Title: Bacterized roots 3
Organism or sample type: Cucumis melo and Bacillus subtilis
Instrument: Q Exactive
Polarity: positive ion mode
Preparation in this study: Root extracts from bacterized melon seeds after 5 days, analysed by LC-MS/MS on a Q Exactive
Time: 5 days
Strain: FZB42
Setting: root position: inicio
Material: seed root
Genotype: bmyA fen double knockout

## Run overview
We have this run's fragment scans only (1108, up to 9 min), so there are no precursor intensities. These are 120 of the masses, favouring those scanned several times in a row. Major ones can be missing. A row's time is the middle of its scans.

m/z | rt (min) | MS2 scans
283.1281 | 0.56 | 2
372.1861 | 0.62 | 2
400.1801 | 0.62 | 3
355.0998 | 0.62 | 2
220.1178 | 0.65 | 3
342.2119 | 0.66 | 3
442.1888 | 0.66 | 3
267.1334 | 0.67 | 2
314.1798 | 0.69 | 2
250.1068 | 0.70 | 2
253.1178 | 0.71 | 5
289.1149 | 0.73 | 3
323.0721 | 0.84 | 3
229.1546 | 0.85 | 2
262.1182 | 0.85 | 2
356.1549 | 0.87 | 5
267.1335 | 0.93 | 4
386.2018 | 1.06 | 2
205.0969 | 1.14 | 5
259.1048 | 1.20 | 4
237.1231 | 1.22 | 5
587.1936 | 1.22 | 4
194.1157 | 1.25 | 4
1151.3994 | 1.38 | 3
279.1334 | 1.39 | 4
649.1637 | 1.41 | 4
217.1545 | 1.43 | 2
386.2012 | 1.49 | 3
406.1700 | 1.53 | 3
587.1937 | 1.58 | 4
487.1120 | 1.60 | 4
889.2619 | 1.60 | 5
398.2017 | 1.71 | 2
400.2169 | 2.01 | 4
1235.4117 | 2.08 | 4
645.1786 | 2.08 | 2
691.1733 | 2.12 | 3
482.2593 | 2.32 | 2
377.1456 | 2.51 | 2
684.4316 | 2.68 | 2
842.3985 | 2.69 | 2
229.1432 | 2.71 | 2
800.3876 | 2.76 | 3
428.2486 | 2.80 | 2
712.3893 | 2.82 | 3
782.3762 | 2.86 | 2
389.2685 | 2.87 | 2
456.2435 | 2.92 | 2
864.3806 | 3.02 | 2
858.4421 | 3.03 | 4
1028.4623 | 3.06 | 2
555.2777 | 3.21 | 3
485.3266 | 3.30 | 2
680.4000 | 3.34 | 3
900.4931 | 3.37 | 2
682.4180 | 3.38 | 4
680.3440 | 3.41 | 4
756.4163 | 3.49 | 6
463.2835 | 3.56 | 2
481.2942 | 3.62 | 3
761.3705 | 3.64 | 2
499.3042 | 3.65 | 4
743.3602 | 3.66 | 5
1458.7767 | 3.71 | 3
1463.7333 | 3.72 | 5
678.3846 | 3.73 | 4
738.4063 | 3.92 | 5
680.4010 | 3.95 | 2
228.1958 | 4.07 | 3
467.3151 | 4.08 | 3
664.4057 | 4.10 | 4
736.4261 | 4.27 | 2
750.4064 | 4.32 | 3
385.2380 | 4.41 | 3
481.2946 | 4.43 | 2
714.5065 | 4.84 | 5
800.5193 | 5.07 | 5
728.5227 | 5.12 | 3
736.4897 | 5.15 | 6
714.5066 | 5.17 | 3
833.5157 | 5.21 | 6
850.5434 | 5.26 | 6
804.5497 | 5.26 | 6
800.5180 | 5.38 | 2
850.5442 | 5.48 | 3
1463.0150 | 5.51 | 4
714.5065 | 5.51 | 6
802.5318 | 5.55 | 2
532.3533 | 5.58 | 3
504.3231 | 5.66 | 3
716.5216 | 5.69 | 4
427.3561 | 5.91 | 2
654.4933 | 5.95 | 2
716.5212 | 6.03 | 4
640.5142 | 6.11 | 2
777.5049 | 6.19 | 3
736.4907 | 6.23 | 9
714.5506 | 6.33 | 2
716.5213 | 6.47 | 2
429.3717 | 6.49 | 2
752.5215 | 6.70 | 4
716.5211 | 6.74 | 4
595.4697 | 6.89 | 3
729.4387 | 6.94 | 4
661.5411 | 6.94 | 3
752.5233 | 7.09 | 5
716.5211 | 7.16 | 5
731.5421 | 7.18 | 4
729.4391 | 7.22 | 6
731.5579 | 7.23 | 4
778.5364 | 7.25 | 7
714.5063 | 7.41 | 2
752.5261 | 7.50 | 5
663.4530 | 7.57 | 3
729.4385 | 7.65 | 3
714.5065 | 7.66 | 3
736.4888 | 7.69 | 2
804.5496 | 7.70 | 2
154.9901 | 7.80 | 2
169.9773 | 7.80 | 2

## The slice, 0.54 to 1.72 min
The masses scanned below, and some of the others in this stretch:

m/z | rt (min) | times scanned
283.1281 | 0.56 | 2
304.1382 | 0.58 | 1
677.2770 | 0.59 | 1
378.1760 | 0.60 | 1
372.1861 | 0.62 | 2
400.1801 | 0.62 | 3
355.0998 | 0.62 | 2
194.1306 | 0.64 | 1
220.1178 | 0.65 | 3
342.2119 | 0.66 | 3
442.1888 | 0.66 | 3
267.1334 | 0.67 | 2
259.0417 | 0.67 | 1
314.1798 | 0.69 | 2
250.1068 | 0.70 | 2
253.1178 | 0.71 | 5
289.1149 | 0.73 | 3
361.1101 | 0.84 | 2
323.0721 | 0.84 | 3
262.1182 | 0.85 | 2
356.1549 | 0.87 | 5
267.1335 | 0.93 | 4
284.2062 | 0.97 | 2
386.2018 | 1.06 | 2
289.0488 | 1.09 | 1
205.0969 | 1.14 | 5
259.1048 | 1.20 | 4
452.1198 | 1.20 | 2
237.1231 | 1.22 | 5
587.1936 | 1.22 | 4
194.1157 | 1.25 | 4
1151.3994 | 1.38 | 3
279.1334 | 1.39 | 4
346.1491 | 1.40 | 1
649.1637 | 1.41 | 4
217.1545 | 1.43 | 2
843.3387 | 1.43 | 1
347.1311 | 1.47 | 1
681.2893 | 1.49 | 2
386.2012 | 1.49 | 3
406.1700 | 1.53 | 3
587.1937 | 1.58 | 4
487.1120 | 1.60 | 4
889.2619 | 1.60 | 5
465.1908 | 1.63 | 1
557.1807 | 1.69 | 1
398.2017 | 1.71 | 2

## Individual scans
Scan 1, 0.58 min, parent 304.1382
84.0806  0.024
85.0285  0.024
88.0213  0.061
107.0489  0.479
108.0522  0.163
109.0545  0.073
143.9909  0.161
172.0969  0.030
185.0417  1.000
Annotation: Best ion formula, uncertain: C13H22NO7+. Some main peaks are unassigned, so the spectrum may be mixed.

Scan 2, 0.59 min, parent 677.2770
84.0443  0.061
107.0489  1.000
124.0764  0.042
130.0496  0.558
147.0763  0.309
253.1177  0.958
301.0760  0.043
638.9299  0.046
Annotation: Formula candidates: C29H45N2O16+, score 0.44. Fragments with one fitting formula: 147.0763 C5H11N2O3+, 130.0496 C5H8NO3+, 107.0489 C7H7O+, 84.0443 C4H6NO+.

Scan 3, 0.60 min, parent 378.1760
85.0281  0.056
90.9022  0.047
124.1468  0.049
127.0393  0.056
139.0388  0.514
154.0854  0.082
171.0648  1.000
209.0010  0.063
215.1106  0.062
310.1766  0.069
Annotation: Best ion formula, uncertain: C16H28NO9+. (p = 0.64).
Annotated peaks: 85.0281 = C4H5O2+ | 127.0393 = C6H7O3+ | 139.0388 = C7H7O3+ | 154.0854 = C8H12NO2+ | 171.0648 = C8H11O4+

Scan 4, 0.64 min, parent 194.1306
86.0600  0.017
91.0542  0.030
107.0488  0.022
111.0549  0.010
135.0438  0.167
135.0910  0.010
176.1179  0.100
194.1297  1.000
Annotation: Fragments with one fitting formula: 91.0542 C7H7+, 86.0600 C4H8NO+. Often a marker: 91.0542 (benzyl or tropylium); isomers are possible.

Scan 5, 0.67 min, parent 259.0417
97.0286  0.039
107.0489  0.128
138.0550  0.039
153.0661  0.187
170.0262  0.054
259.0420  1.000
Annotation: Best ion formula, uncertain: C8H12NaO8+. This ion alone may not settle the call.

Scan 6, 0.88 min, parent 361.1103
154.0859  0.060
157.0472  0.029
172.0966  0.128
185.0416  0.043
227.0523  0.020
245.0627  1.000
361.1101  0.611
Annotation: Best ion formula, uncertain: C13H22NaO10+. (p = 0.55).
Annotated peaks: 185.0416 = C6H10NaO5+ | 245.0627 = C8H14NaO7+ | 361.1101 = C13H22NaO10+ (precursor)

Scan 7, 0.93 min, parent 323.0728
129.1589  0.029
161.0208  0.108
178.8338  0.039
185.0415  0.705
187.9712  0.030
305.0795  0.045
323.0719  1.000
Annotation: Likely formula C13H16O8 ([M+Na]+, ion C13H16NaO8+). A better scan would help confirm this. (p = 0.92).
Candidates for C13H16O8 [M+Na]+, with the chance of each: 1-(4-Hydroxybenzoyl)glucose, O=C(OC1OC(CO)C(O)C(O)C1O)c1ccc(O)cc1: 0.10 | Benzoic acid + 1O, O-Hex, O=C(O)c1ccccc1OC1OC(CO)C(O)C(O)C1O: 0.04 | glucosyl salicylate, O=C(OC1OC(CO)C(O)C(O)C1O)c1ccccc1O: 0.04 | not listed: 0.82
Annotated peaks: 161.0208 = C7H6NaO3+ | 185.0415 = C6H10NaO5+ | 323.0719 = C13H16NaO8+ (precursor)

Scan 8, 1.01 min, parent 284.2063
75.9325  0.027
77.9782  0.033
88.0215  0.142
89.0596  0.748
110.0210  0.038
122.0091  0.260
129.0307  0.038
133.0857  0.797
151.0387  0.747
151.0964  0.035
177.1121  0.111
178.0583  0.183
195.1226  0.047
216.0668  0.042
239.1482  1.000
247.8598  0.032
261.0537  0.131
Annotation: [M+NH4]+ of C12H26O6; best candidate, uncertain: 3,6,9,12,15-Pentaoxaheptadecan-1-ol, CCOCCOCCOCCOCCOCCO. (p = 0.50).
Candidates for C12H26O6 [M+NH4]+, with the chance of each: 3,6,9,12,15-Pentaoxaheptadecan-1-ol, CCOCCOCCOCCOCCOCCO: 0.50 | not listed: 0.50
Annotated peaks: 89.0596 = C4H9O2+ | 133.0857 = C6H13O3+ | 195.1226 = C8H19O5+ (C4H11NO lost) | 239.1482 = C10H23O6+ (C2H7N lost)

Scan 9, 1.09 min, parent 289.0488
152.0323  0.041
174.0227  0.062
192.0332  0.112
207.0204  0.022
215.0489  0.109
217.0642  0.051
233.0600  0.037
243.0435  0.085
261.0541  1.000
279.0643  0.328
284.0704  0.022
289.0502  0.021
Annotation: Losses from the precursor: CO to 261.0541, C2H2O3 to 215.0489.

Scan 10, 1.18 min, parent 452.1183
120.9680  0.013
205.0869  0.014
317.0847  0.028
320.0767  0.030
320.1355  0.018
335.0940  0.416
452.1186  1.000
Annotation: Formula candidates: C12H28N3O11P2+, score 0.42.

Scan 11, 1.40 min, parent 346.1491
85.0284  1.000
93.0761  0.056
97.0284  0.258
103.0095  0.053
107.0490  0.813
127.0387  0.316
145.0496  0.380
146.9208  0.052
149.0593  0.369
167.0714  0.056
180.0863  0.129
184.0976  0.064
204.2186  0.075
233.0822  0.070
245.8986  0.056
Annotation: Tentatively O=C(O)CCc1ccc(OC2OC(CO)C(O)C(O)C2O)cc1 or a related isomer (C15H20O8, [M+NH4]+). (p = 0.58). Likely class: Organooxygen compounds.
Annotated peaks: 85.0284 = C4H5O2+ | 97.0284 = C5H5O2+ | 107.0490 = C7H7O+ | 127.0387 = C6H7O3+ | 145.0496 = C6H9O4+ | 149.0593 = C9H9O2+ | 180.0863 = C6H14NO5+

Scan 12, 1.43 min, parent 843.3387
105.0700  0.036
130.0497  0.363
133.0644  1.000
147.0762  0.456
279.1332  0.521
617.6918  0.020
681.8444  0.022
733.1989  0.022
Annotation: Fragments with one fitting formula: 147.0762 C5H11N2O3+, 130.0497 C5H8NO3+.

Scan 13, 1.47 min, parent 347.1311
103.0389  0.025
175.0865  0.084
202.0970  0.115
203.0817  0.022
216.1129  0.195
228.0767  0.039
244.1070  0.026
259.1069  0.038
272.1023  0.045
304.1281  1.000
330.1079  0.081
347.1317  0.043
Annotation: Best ion formula, uncertain: C13H24NaO9+. This ion alone may not settle the call. Some main peaks are unassigned, so the spectrum may be mixed.

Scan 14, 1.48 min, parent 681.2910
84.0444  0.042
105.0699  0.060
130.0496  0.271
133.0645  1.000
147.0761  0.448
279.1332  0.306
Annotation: Formula candidates: C25H49N2O19+, score 0.21. Fragments with one fitting formula: 147.0761 C5H11N2O3+, 130.0496 C5H8NO3+, 105.0699 C8H9+.

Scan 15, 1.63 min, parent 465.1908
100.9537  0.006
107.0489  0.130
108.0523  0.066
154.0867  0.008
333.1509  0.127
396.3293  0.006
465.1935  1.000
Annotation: Formula candidates: C28H25N4O3+, score 0.10. Fragments with one fitting formula: 154.0867 C8H12NO2+, 107.0489 C7H7O+.

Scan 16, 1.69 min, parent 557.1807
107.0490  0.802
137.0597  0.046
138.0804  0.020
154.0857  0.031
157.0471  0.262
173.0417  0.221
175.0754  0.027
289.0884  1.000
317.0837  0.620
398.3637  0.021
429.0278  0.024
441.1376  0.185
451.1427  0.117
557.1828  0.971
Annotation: Formula candidates: C23H34NaO14+, score 0.11. Fragments with one fitting formula: 107.0490 C7H7O+.

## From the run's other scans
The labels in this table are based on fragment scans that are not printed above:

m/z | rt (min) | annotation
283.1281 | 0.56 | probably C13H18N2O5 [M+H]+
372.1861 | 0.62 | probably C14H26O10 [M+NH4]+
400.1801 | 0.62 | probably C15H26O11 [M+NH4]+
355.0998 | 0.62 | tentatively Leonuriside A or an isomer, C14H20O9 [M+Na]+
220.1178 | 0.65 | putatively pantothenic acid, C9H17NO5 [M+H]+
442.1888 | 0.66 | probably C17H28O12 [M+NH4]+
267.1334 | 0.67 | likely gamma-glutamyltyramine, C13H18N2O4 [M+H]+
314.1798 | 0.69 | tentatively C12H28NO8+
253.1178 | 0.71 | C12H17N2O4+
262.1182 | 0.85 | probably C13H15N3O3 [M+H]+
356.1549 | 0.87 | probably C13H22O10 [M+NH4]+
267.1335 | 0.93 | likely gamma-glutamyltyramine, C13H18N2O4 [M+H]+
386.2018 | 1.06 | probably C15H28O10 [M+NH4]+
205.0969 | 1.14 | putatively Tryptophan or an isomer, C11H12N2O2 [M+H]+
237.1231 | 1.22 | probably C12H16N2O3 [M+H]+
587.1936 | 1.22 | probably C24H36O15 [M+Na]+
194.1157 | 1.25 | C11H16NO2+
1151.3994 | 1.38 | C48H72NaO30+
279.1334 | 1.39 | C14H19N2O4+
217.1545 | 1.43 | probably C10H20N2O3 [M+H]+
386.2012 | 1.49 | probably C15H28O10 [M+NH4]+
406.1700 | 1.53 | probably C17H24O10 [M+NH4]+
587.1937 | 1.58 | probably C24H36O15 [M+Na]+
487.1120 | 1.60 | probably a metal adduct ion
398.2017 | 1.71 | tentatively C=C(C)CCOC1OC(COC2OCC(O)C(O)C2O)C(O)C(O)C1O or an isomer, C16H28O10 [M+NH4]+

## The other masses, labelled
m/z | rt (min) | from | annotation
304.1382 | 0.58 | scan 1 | tentatively C13H22NO7+ (the spectrum may be mixed)
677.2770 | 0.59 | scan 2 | not assigned
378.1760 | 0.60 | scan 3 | tentatively C16H28NO9+
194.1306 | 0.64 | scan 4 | not assigned
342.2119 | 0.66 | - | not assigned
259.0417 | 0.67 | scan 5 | tentatively C8H12NaO8+
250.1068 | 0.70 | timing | probably [M+H-NH3]+ of the molecule that gives 267.1334 (likely gamma-glutamyltyramine)
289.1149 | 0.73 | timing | probably [M+Na]+ of the molecule that gives 267.1334 (likely gamma-glutamyltyramine)
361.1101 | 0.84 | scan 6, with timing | probably [M+Na]+ of the molecule that gives 356.1549 (C13H22O10)
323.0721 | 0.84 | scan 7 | probably C13H16O8 [M+Na]+
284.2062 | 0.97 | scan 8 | tentatively 3,6,9,12,15-Pentaoxaheptadecan-1-ol, C12H26O6 [M+NH4]+, usually a lab contaminant
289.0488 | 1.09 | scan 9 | not assigned
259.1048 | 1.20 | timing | probably [M+Na]+ of the molecule that gives 237.1231 (C12H16N2O3)
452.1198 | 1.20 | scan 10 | not assigned
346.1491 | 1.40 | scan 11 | tentatively O=C(O)CCc1ccc(OC2OC(CO)C(O)C(O)C2O)cc1 or an isomer, C15H20O8 [M+NH4]+
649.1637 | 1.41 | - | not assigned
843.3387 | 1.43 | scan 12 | not assigned
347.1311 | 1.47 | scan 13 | tentatively C13H24NaO9+ (the spectrum may be mixed)
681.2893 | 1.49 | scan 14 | not assigned
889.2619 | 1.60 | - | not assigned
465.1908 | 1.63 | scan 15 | not assigned
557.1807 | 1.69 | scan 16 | not assigned

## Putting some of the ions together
- At 0.67 min, 3 masses probably come from one molecule, likely gamma-glutamyltyramine (C13H18N2O4): 267.1334 [M+H]+, 289.1149 [M+Na]+ and 250.1068 [M+H-NH3]+.
- At 0.87 min, 2 masses probably come from one molecule, C13H22O10: 356.1549 [M+NH4]+ and 361.1101 [M+Na]+.
- At 1.22 min, 2 masses probably come from one molecule, C12H16N2O3: 237.1231 [M+H]+ and 259.1048 [M+Na]+.